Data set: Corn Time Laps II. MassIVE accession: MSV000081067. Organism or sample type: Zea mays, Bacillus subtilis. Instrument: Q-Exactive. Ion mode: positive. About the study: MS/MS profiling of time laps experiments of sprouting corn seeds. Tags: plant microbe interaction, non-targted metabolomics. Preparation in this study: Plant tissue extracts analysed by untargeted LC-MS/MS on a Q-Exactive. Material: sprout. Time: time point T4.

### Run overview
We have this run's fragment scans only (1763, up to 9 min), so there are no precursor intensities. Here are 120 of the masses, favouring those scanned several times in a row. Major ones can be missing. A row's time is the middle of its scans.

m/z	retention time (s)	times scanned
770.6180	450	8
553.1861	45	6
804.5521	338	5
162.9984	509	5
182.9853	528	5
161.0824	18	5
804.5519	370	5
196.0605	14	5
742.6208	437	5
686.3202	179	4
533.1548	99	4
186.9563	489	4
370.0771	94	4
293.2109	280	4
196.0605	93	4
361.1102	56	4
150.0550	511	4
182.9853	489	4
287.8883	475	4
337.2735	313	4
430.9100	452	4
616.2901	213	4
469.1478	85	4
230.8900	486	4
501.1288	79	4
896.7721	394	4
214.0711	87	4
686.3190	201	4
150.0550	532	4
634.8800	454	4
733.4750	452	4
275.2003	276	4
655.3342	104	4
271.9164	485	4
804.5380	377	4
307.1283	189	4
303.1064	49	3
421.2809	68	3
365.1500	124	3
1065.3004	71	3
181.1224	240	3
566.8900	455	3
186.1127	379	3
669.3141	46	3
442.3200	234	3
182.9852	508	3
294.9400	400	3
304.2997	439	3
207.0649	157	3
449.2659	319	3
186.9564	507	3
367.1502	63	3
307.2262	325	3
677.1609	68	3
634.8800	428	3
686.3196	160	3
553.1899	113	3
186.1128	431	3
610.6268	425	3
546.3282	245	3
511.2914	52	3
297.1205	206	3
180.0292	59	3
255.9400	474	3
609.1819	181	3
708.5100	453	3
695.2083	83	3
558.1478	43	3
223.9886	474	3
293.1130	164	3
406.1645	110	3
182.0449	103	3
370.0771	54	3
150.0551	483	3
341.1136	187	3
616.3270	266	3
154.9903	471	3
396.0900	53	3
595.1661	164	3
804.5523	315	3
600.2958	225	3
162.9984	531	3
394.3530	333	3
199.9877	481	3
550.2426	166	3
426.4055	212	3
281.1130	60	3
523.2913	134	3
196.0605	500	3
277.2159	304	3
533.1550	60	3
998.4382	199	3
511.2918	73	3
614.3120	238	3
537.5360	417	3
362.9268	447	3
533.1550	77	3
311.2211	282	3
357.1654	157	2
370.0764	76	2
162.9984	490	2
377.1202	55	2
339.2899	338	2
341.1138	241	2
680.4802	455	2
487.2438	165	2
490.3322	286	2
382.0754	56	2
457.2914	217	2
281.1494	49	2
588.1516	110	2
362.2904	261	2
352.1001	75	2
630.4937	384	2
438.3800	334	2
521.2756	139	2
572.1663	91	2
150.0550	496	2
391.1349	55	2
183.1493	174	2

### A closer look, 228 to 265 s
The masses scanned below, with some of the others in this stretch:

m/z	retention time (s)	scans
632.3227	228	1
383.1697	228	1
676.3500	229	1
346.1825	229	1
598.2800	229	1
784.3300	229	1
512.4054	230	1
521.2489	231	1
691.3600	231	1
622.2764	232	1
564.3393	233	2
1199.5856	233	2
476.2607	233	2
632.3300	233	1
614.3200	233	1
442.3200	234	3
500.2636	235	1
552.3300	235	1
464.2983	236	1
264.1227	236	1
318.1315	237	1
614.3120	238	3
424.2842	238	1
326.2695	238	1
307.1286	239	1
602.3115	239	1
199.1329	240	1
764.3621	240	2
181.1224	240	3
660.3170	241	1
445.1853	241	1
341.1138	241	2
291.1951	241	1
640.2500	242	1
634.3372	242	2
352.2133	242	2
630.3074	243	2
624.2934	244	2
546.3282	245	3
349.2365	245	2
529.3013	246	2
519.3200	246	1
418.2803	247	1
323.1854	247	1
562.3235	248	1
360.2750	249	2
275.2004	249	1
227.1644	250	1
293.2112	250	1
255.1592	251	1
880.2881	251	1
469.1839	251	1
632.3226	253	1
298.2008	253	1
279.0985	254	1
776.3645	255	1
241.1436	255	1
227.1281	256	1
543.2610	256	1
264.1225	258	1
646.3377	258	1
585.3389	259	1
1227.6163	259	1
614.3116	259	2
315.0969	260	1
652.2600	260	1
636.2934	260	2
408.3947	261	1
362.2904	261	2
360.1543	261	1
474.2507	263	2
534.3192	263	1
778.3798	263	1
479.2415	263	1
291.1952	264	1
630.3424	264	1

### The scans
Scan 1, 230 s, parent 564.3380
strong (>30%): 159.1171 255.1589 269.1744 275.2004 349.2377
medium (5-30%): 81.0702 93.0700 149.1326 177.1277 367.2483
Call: Ion formula probably C27H50NO11+. This spectrum alone may not be enough to confirm it. Estimated probability 0.58.
Peaks: 367.2483 C21H35O5+ | 275.2004 C18H27O2+ | 269.1744 C15H25O4+ | 255.1589 C14H23O4+ | 177.1277 C12H17O+ | 159.1171 C12H15+ | 149.1326 C11H17+ | 93.0700 C7H9+ | 81.0702 C6H9+

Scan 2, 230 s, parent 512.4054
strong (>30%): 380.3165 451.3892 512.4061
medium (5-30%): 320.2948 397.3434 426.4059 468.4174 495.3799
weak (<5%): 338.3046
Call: Ion C28H54N3O5+, likely [M+H]+ of C28H53N3O5; structure open. Estimated probability 0.79.
Peaks: 512.4061 precursor | 495.3799 C28H51N2O5+ loss of NH3 | 468.4174 C27H54N3O3+ loss of CO2 | 451.3892 C27H51N2O3+ loss of CH3NO2 | 426.4059 C25H52N3O2+ loss of C3H2O3 | 397.3434 C23H45N2O3+ | 380.3165 C23H42NO3+ | 338.3046 C21H40NO2+ | 320.2948 C21H38NO+

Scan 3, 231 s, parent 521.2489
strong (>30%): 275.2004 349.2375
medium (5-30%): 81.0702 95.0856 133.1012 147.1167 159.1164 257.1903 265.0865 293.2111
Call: Ion C24H42O10P+, likely [M+H]+ of C24H41O10P; structure open. Estimated probability 0.84.
Peaks: 349.2375 C21H33O4+ | 293.2111 C18H29O3+ | 275.2004 C18H27O2+ | 265.0865 C17H13O3+ | 257.1903 C18H25O+ | 159.1164 C12H15+ | 147.1167 C11H15+ | 133.1012 C10H13+ | 95.0856 C7H11+ | 81.0702 C6H9+

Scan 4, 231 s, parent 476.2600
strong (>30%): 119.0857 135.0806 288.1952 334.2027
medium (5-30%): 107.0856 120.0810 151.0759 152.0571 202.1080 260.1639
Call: Low-mass fragments fit 151.0759 C9H11O2+, 135.0806 C9H11O+, 120.0810 C8H10N+, 119.0857 C9H11+, 107.0856 C8H11+. Ranked ion formulas (unconfirmed): C21H38N3O9+ 0.15.

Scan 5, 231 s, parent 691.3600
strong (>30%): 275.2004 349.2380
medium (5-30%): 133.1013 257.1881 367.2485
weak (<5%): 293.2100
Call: Low-mass fragments fit 133.1013 C10H13+. Ranked ion formulas (unconfirmed): C42H52NaO7+ 0.22.

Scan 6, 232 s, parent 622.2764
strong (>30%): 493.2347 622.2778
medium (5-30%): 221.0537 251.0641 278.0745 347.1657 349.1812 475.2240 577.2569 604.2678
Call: Ion C28H45N3NaO9S+, likely [M+Na]+ of C28H45N3O9S; structure open. Estimated probability 0.86.
Peaks: 622.2778 precursor | 604.2678 C28H43N3NaO8S+ loss of H2O | 577.2569 C27H42N2NaO8S+ loss of CH3NO | 493.2347 C23H38N2NaO6S+ | 349.1812 C18H30NaO3S+ | 347.1657 C18H28NaO3S+ | 221.0537 C8H10N2NaO4+

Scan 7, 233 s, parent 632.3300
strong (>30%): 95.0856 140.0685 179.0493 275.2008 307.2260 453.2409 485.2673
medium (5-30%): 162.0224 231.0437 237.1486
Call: Low-mass fragments fit 95.0856 C7H11+.

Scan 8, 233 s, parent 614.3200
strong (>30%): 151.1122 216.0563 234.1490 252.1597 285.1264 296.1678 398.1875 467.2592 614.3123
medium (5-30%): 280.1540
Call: Low-mass fragments fit 151.1122 C10H15O+.

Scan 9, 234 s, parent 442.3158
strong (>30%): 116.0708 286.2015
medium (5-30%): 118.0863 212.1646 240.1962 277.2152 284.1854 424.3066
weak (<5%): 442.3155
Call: Ion formula probably C24H44NO6+. Estimated probability 0.82.
Peaks: 442.3155 precursor | 424.3066 C24H42NO5+ loss of H2O | 286.2015 C15H28NO4+ | 284.1854 C15H26NO4+ | 277.2152 C18H29O2+ | 240.1962 C14H26NO2+ | 212.1646 C12H22NO2+ | 118.0863 C5H12NO2+ | 116.0708 C5H10NO2+

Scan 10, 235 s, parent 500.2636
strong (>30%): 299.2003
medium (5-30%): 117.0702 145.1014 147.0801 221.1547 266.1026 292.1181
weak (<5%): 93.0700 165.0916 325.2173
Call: Composition C28H38NO7+; not identified further. Estimated probability 0.94.
Peaks: 325.2173 C22H29O2+ | 299.2003 C20H27O2+ | 292.1181 C15H18NO5+ | 266.1026 C13H16NO5+ | 221.1547 C14H21O2+ | 165.0916 C10H13O2+ | 147.0801 C10H11O+ | 145.1014 C11H13+ | 117.0702 C9H9+ | 93.0700 C7H9+

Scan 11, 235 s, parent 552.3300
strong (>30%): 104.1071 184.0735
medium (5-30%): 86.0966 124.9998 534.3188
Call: A weak lead: LPC 18:2;O2, C26H50NO9P, [M+H]+. Estimated probability 0.91.
Peaks: 534.3188 C26H49NO8P+ loss of H2O | 184.0735 C5H15NO4P+ | 124.9998 C2H6O4P+ | 104.1071 C5H14NO+ | 86.0966 C5H12N+

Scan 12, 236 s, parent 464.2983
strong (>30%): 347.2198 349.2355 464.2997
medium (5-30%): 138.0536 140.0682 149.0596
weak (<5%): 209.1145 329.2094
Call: Ion formula probably C24H43NNaO6+. This ion alone may not settle the call. Estimated probability 0.81.
Peaks: 464.2997 precursor | 349.2355 C19H34NaO4+ | 347.2198 C19H32NaO4+ | 329.2094 C19H30NaO3+ | 209.1145 C10H18NaO3+ | 149.0596 C9H9O2+ | 140.0682 C5H11NNaO2+ | 138.0536 C5H9NNaO2+

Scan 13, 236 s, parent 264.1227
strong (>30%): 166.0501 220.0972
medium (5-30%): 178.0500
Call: Composition C14H18NO4+; not identified further. Estimated probability 0.98.
Peaks: 220.0972 C12H14NO3+ loss of C2H4O | 178.0500 C9H8NO3+ loss of C5H10O | 166.0501 C8H8NO3+ loss of C6H10O

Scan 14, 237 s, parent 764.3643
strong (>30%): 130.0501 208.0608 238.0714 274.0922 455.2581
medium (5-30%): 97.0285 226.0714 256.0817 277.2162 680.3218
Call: Low-mass fragments fit 130.0501 C5H8NO3+, 97.0285 C5H5O2+.

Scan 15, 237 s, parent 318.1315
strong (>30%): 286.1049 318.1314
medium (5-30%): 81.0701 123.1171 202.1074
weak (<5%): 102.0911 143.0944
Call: Ion formula probably C15H21NNaO5+. Estimated probability 0.88.
Peaks: 318.1314 precursor | 286.1049 C14H17NNaO4+ loss of CH4O | 202.1074 C9H16NO4+ | 123.1171 C9H15+ | 102.0911 C5H12NO+ | 81.0701 C6H9+

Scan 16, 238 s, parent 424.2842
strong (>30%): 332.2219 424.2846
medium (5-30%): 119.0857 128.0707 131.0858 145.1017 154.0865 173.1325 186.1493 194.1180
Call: Composition C27H38NO3+; not identified further. Estimated probability 0.98.
Peaks: 424.2846 precursor | 332.2219 C20H30NO3+ loss of C7H8 | 194.1180 C11H16NO2+ | 186.1493 C10H20NO2+ | 173.1325 C13H17+ | 154.0865 C8H12NO2+ | 145.1017 C11H13+ | 131.0858 C10H11+ | 128.0707 C6H10NO2+ | 119.0857 C9H11+

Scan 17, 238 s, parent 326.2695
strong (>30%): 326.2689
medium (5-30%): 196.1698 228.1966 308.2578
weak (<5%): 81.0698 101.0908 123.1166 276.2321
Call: Composition C19H36NO3+; not identified further. Estimated probability 0.99.
Possible structures for C19H35NO3 [M+H]+ (probability): COC(=O)C1CN(C(=O)CC(C)(C)C)CCC1CCC(C)(C)C: 12% | not listed: 88%
Peaks: 326.2689 precursor | 308.2578 C19H34NO2+ loss of H2O | 276.2321 C18H30NO+ | 228.1966 C13H26NO2+ loss of C6H10O | 196.1698 C12H22NO+ | 123.1166 C9H15+ | 81.0698 C6H9+

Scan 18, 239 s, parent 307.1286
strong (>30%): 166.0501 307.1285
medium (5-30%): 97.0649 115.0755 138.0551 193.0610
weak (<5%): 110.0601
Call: Ranked ion formulas (unconfirmed): C15H19N2O5+ 0.89. The first would be C15H18N2O5 as [M+H]+. Assuming C15H19N2O5+: peaks explained: 193.0610 C9H9N2O3+, 166.0501 C8H8NO3+, 138.0551 C7H8NO2+, 115.0755 C6H11O2+, 110.0601 C6H8NO+, 97.0649 C6H9O+.

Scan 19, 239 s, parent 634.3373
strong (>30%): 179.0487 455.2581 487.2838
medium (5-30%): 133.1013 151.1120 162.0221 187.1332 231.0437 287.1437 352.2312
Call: Ion C29H52N3O10S+, likely [M+H]+ of C29H51N3O10S; structure open. A better scan would help confirm this. Estimated probability 0.70.
Peaks: 487.2838 C24H43N2O6S+ | 352.2312 C20H34NO2S+ | 187.1332 C10H19O3+ | 162.0221 C5H8NO3S+ | 151.1120 C10H15O+ | 133.1013 C10H13+

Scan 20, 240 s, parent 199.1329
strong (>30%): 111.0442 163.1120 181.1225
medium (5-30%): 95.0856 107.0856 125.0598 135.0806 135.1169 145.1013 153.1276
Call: Ion C11H19O3+, likely [M+H]+ of C11H18O3; structure open. Estimated probability 0.96.
Peaks: 181.1225 C11H17O2+ loss of H2O | 163.1120 C11H15O+ loss of 2 H2O | 153.1276 C10H17O+ loss of CH2O2 | 145.1013 C11H13+ loss of 3 H2O | 135.1169 C10H15+ loss of CH2O2 + H2O | 135.0806 C9H11O+ | 125.0598 C7H9O2+ loss of C4H10O | 111.0442 C6H7O2+ loss of C5H12O | 107.0856 C8H11+ loss of C3H8O3 | 95.0856 C7H11+

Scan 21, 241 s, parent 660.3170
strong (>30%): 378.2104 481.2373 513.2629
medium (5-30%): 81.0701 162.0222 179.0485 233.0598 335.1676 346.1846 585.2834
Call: Mass differences fit C2H5NO2 to 585.2834. Low-mass fragments fit 81.0701 C6H9+. Ranked ion formulas (unconfirmed): C30H50N3O11S+ 0.09.

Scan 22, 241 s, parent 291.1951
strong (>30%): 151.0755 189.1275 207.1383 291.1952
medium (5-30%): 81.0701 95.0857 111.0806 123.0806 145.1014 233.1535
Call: Composition C18H27O3+; not identified further. Estimated probability 0.99.
Peaks: 291.1952 precursor | 233.1535 C15H21O2+ loss of C3H6O | 207.1383 C13H19O2+ loss of C5H8O | 189.1275 C13H17O+ | 151.0755 C9H11O2+ | 145.1014 C11H13+ | 123.0806 C8H11O+ | 111.0806 C7H11O+ | 95.0857 C7H11+ | 81.0701 C6H9+

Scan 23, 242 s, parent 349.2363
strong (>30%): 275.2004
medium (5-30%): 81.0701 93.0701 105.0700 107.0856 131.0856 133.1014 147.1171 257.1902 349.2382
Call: Composition C21H33O4+; not identified further. Estimated probability 1.00.
Possible structures for C21H34O5 [M+H-H2O]+ (probability): CCC=CCC1C(=O)C=CC1CCCCCCCC(=O)OCC(O)CO: 38% | not listed: 62%
Peaks: 349.2382 precursor | 275.2004 C18H27O2+ loss of C3H6O2 | 257.1902 C18H25O+ loss of C3H8O3 | 147.1171 C11H15+ | 133.1014 C10H13+ | 131.0856 C10H11+ | 107.0856 C8H11+ | 105.0700 C8H9+ | 93.0701 C7H9+ | 81.0701 C6H9+

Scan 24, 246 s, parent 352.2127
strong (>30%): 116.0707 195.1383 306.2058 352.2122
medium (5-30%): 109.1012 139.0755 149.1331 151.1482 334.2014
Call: Ion C19H30NO5+, likely [M+H]+ of C19H29NO5; structure open. Estimated probability 0.94.
Peaks: 352.2122 precursor | 334.2014 C19H28NO4+ loss of H2O | 306.2058 C18H28NO3+ loss of CH2O2 | 195.1383 C12H19O2+ | 151.1482 C11H19+ | 149.1331 C11H17+ | 139.0755 C8H11O2+ | 116.0707 C5H10NO2+ | 109.1012 C8H13+

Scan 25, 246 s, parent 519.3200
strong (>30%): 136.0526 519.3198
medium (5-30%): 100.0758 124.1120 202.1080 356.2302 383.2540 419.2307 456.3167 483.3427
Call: Mass differences fit HCl to 483.3427. Low-mass fragments fit 124.1120 C8H14N+, 100.0758 C5H10NO+.

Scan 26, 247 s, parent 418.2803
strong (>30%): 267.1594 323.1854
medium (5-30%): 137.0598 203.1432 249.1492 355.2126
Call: Ranked ion formulas (unconfirmed): C21H40NO7+ 0.28.

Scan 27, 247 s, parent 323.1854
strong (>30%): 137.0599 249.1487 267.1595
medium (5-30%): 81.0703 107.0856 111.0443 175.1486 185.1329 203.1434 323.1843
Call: Ion C18H27O5+, likely [M+H]+ of C18H26O5; structure open. Estimated probability 0.86.
Peaks: 323.1843 precursor | 267.1595 C15H23O4+ loss of C3H4O | 249.1487 C15H21O3+ loss of C3H6O2 | 203.1434 C14H19O+ | 185.1329 C14H17+ | 175.1486 C13H19+ | 137.0599 C8H9O2+ | 111.0443 C6H7O2+ | 107.0856 C8H11+ | 81.0703 C6H9+

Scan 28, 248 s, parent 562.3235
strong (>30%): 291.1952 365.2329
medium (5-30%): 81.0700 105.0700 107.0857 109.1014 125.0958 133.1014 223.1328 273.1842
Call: Ion formula probably C27H48NO11+. Estimated probability 0.77.
Peaks: 365.2329 C21H33O5+ | 291.1952 C18H27O3+ | 273.1842 C18H25O2+ | 223.1328 C13H19O3+ | 133.1014 C10H13+ | 125.0958 C8H13O+ | 109.1014 C8H13+ | 107.0857 C8H11+ | 105.0700 C8H9+ | 81.0700 C6H9+

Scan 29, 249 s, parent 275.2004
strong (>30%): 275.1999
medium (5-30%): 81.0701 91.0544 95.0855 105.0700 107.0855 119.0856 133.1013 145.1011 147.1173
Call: Composition C18H27O2+; not identified further. Estimated probability 1.00. Likely class: Fatty Acyls. Possibly formed in the source.
Peaks: 275.1999 precursor | 147.1173 C11H15+ | 145.1011 C11H13+ | 133.1013 C10H13+ | 119.0856 C9H11+ | 107.0855 C8H11+ | 105.0700 C8H9+ | 95.0855 C7H11+ | 91.0544 C7H7+ | 81.0701 C6H9+

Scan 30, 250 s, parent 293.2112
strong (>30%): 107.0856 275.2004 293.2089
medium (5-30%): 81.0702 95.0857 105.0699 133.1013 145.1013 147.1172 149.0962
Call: Composition C18H29O3+; not identified further. Estimated probability 1.00. Likely class: Fatty Acyls.
Peaks: 293.2089 precursor | 275.2004 C18H27O2+ loss of H2O | 149.0962 C10H13O+ | 147.1172 C11H15+ | 145.1013 C11H13+ | 133.1013 C10H13+ | 107.0856 C8H11+ | 105.0699 C8H9+ | 95.0857 C7H11+ | 81.0702 C6H9+

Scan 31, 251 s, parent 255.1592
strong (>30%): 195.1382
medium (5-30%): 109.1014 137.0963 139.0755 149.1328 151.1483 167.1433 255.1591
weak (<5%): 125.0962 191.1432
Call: Composition C14H23O4+; not identified further. Estimated probability 0.99.
Peaks: 255.1591 precursor | 195.1382 C12H19O2+ loss of C2H4O2 | 191.1432 C13H19O+ loss of CH2O2 + H2O | 167.1433 C11H19O+ loss of C3H4O3 | 151.1483 C11H19+ | 149.1328 C11H17+ | 139.0755 C8H11O2+ | 137.0963 C9H13O+ | 125.0962 C8H13O+ | 109.1014 C8H13+

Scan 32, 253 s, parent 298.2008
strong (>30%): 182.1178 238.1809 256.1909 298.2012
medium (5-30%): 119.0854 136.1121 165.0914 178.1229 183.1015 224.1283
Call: Ion formula probably C16H28NO4+. Estimated probability 0.81.
Peaks: 298.2012 precursor | 256.1909 C14H26NO3+ loss of C2H2O | 238.1809 C14H24NO2+ loss of C2H4O2 | 224.1283 C12H18NO3+ loss of C4H10O | 183.1015 C10H15O3+ | 182.1178 C10H16NO2+ | 178.1229 C11H16NO+ | 165.0914 C10H13O2+ | 136.1121 C9H14N+ | 119.0854 C9H11+

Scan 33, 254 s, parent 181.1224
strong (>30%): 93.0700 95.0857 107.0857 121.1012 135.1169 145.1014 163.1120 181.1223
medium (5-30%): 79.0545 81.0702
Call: This mass peaks at the same time as that of scan 20, and the two masses fit one molecule, C11H18O3, as [M+H]+ there and [M+H-H2O]+ here. Going by this scan only: [M+H]+ of C11H16O2, probably Dihydroactinidiolide, CC1(C)CCCC2(C)OC(=O)C=C12. Estimated probability 0.82.
Possible structures for C11H16O2 [M+H]+ (probability): Dihydroactinidiolide, CC1(C)CCCC2(C)OC(=O)C=C12: 82% | not listed: 18%
Peaks: 181.1223 precursor | 163.1120 C11H15O+ loss of H2O | 145.1014 C11H13+ loss of 2 H2O | 135.1169 C10H15+ loss of CH2O2 | 121.1012 C9H13+ loss of C2H4O2 | 107.0857 C8H11+ loss of C3H6O2 | 95.0857 C7H11+ loss of C4H6O2 | 93.0700 C7H9+ loss of C4H8O2 | 81.0702 C6H9+ | 79.0545 C6H7+

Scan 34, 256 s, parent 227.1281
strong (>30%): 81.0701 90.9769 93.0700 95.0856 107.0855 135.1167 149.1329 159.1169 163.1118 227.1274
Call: Ion C12H19O4+, likely [M+H]+ of C12H18O4; structure open. A better scan would help confirm this. Estimated probability 0.85.
Peaks: 227.1274 precursor | 163.1118 C11H15O+ loss of CH2O2 + H2O | 149.1329 C11H17+ loss of CH2O4 | 135.1167 C10H15+ loss of C2H4O4 | 107.0855 C8H11+ | 95.0856 C7H11+ | 93.0700 C7H9+ | 81.0701 C6H9+

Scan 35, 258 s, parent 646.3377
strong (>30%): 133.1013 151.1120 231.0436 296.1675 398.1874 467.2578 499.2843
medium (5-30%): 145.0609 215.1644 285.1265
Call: Low-mass fragments fit 151.1120 C10H15O+, 145.0609 C5H9N2O3+, 133.1013 C10H13+. Ranked ion formulas (unconfirmed): C30H52N3O10S+ 0.10.

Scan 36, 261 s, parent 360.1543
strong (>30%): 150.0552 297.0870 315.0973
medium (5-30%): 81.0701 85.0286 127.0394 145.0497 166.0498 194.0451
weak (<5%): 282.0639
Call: Mass differences fit C2H7N to 315.0973. Low-mass fragments fit 127.0394 C6H7O3+, 85.0286 C4H5O2+, 81.0701 C6H9+. Ranked ion formulas (unconfirmed): C14H28NNaO6P+ 0.31; C18H22N3O5+ 0.11.

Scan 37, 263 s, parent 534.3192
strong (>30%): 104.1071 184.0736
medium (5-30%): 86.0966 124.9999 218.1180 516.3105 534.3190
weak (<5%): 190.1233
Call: Likely the lipid PC 18:2 (C26H48NO8P, [M+H]+). Estimated probability 0.88.
Peaks: 534.3190 precursor | 516.3105 C26H47NO7P+ loss of H2O | 218.1180 C13H16NO2+ | 190.1233 C12H16NO+ | 184.0736 C5H15NO4P+ | 124.9999 C2H6O4P+ | 104.1071 C5H14NO+ | 86.0966 C5H12N+

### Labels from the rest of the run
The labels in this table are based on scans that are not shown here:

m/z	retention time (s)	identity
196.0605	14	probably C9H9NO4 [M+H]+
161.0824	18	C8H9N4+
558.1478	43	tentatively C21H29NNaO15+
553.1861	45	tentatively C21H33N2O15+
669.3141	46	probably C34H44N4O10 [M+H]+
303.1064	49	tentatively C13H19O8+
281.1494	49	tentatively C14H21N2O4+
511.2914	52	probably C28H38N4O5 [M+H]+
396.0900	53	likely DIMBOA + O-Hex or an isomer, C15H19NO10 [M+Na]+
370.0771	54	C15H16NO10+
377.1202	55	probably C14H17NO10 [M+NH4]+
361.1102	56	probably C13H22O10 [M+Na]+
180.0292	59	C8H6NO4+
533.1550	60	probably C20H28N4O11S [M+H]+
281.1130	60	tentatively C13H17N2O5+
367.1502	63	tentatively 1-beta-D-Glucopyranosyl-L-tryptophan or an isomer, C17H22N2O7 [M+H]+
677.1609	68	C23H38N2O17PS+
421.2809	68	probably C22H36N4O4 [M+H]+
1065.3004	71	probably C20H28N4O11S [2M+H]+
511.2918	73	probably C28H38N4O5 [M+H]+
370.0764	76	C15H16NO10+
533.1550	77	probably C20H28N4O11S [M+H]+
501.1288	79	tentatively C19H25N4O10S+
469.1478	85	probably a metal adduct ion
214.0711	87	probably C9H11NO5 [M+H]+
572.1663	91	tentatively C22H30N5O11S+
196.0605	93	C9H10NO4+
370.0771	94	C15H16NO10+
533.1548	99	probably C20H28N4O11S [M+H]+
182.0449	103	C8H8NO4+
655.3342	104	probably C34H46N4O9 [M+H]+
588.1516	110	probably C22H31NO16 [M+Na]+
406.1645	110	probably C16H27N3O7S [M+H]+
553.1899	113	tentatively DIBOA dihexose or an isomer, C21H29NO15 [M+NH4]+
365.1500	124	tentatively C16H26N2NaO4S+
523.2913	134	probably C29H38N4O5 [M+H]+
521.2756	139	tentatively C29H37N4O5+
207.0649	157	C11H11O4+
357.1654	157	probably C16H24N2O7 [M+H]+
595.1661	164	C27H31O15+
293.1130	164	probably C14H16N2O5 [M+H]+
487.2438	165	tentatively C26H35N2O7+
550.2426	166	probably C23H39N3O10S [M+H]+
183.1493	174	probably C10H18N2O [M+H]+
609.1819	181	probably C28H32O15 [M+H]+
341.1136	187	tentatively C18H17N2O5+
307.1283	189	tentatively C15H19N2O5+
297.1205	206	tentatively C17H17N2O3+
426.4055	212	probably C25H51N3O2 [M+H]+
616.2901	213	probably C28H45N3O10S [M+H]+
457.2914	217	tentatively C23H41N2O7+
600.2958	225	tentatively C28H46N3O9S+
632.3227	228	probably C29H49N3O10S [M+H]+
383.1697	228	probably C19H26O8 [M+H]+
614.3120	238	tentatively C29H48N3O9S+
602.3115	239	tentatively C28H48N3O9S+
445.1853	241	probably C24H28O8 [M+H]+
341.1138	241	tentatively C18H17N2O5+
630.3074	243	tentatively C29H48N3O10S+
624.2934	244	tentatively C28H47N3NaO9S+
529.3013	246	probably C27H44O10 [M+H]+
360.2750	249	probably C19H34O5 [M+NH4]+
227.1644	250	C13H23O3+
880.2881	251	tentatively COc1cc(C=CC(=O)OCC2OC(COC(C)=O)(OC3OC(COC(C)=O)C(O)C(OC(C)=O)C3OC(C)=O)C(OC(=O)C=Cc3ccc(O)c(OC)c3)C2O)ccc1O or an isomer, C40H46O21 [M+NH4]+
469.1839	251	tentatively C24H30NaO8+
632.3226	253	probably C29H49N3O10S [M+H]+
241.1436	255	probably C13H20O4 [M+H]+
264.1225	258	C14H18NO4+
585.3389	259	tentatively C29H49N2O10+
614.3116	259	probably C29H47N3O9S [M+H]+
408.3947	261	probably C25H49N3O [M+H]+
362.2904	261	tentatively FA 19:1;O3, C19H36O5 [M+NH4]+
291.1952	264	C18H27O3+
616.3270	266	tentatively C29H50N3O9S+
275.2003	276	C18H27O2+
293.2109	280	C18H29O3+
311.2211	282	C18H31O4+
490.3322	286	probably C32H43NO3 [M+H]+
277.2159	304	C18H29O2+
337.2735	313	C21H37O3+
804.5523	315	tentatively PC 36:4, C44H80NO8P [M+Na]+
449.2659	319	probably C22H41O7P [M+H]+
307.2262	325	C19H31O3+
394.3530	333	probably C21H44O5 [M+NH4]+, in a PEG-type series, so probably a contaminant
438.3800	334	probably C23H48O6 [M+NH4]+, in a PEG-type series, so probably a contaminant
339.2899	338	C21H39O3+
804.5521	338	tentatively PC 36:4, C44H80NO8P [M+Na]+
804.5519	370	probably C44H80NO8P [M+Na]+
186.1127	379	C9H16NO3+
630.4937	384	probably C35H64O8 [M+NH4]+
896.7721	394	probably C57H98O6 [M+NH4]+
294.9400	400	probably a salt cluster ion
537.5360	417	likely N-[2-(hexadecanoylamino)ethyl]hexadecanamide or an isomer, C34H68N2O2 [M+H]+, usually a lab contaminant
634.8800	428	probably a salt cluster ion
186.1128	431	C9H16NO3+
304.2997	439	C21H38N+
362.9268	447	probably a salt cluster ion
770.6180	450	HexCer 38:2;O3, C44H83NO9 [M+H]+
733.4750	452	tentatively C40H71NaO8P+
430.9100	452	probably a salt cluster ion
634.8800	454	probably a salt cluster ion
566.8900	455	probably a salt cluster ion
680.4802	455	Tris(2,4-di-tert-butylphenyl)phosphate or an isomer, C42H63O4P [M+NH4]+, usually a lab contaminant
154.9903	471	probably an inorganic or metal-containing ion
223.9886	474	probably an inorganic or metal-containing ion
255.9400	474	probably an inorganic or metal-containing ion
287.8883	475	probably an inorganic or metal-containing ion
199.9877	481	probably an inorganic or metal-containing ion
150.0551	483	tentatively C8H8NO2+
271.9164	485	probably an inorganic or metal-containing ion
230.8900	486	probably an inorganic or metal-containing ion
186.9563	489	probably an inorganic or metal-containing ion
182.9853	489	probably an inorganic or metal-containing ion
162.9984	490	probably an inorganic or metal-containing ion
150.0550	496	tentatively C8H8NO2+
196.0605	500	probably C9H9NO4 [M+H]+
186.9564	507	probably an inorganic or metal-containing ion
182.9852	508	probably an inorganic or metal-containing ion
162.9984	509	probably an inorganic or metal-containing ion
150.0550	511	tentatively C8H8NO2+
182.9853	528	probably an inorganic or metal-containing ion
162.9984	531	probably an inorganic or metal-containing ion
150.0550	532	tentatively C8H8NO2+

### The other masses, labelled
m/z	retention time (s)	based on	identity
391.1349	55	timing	probably [M+NH4]+ of the molecule that gives 396.0900 (likely DIMBOA + O-Hex or an isomer)
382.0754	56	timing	probably [M+Na]+ of the molecule that gives 377.1202 (C14H17NO10)
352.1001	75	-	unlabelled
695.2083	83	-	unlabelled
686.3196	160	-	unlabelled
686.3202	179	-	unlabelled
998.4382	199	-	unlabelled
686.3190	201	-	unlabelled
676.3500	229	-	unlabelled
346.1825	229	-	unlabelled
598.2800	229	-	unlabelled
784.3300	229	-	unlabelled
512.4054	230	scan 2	probably C28H53N3O5 [M+H]+
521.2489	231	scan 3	probably C24H41O10P [M+H]+
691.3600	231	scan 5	unlabelled
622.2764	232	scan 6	probably C28H45N3O9S [M+Na]+
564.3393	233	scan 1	tentatively C27H50NO11+
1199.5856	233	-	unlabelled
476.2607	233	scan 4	unlabelled
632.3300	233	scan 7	unlabelled
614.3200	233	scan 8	unlabelled
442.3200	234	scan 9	tentatively C24H44NO6+
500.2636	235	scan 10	C28H38NO7+
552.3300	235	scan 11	tentatively LPC 18:2;O2, C26H50NO9P [M+H]+
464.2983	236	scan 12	tentatively C24H43NNaO6+
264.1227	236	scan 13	C14H18NO4+
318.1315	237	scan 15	tentatively C15H21NNaO5+
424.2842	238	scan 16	C27H38NO3+
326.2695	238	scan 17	C19H36NO3+
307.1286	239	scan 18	unlabelled
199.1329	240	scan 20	probably C11H18O3 [M+H]+
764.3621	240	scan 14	unlabelled
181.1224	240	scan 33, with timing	likely Dihydroactinidiolide, C11H16O2 [M+H]+, though it may just be [M+H-H2O]+ of the molecule that gives 199.1329 (C11H18O3)
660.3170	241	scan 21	unlabelled
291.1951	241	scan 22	C18H27O3+
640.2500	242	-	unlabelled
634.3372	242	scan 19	probably C29H51N3O10S [M+H]+
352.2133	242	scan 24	probably C19H29NO5 [M+H]+
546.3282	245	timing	probably [M+NH4]+ of the molecule that gives 529.3013 (C27H44O10)
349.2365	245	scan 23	C21H33O4+
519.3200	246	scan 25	unlabelled
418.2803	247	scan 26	unlabelled
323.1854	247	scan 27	probably C18H26O5 [M+H]+
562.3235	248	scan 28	tentatively C27H48NO11+
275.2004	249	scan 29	C18H27O2+
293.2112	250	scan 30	C18H29O3+
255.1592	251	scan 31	C14H23O4+
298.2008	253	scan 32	tentatively C16H28NO4+
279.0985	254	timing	probably [M+K]+ of the molecule that gives 241.1436 (C13H20O4)
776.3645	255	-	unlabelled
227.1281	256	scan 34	probably C12H18O4 [M+H]+
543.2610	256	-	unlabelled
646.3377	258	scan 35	unlabelled
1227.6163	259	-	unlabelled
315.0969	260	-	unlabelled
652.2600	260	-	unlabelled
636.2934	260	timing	probably [M+Na]+ of the molecule that gives 614.3116 (C29H47N3O9S)
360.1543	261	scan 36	unlabelled
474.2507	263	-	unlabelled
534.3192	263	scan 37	likely PC 18:2, C26H48NO8P [M+H]+
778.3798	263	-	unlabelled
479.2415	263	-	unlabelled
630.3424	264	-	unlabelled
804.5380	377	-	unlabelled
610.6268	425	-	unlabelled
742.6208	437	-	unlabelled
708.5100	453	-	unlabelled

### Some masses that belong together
- At 53 s, 2 masses probably come from one molecule, likely DIMBOA + O-Hex or an isomer (C15H19NO10): 396.0900 [M+Na]+ and 391.1349 [M+NH4]+.
- At 55 s, 2 masses probably come from one molecule, C14H17NO10: 377.1202 [M+NH4]+ and 382.0754 [M+Na]+.
- At 246 s, 2 masses probably come from one molecule, C27H44O10: 529.3013 [M+H]+ and 546.3282 [M+NH4]+.
- At 255 s, 2 masses probably come from one molecule, C13H20O4: 241.1436 [M+H]+ and 279.0985 [M+K]+.
- At 259 s, 2 masses probably come from one molecule, C29H47N3O9S: 614.3116 [M+H]+ and 636.2934 [M+Na]+.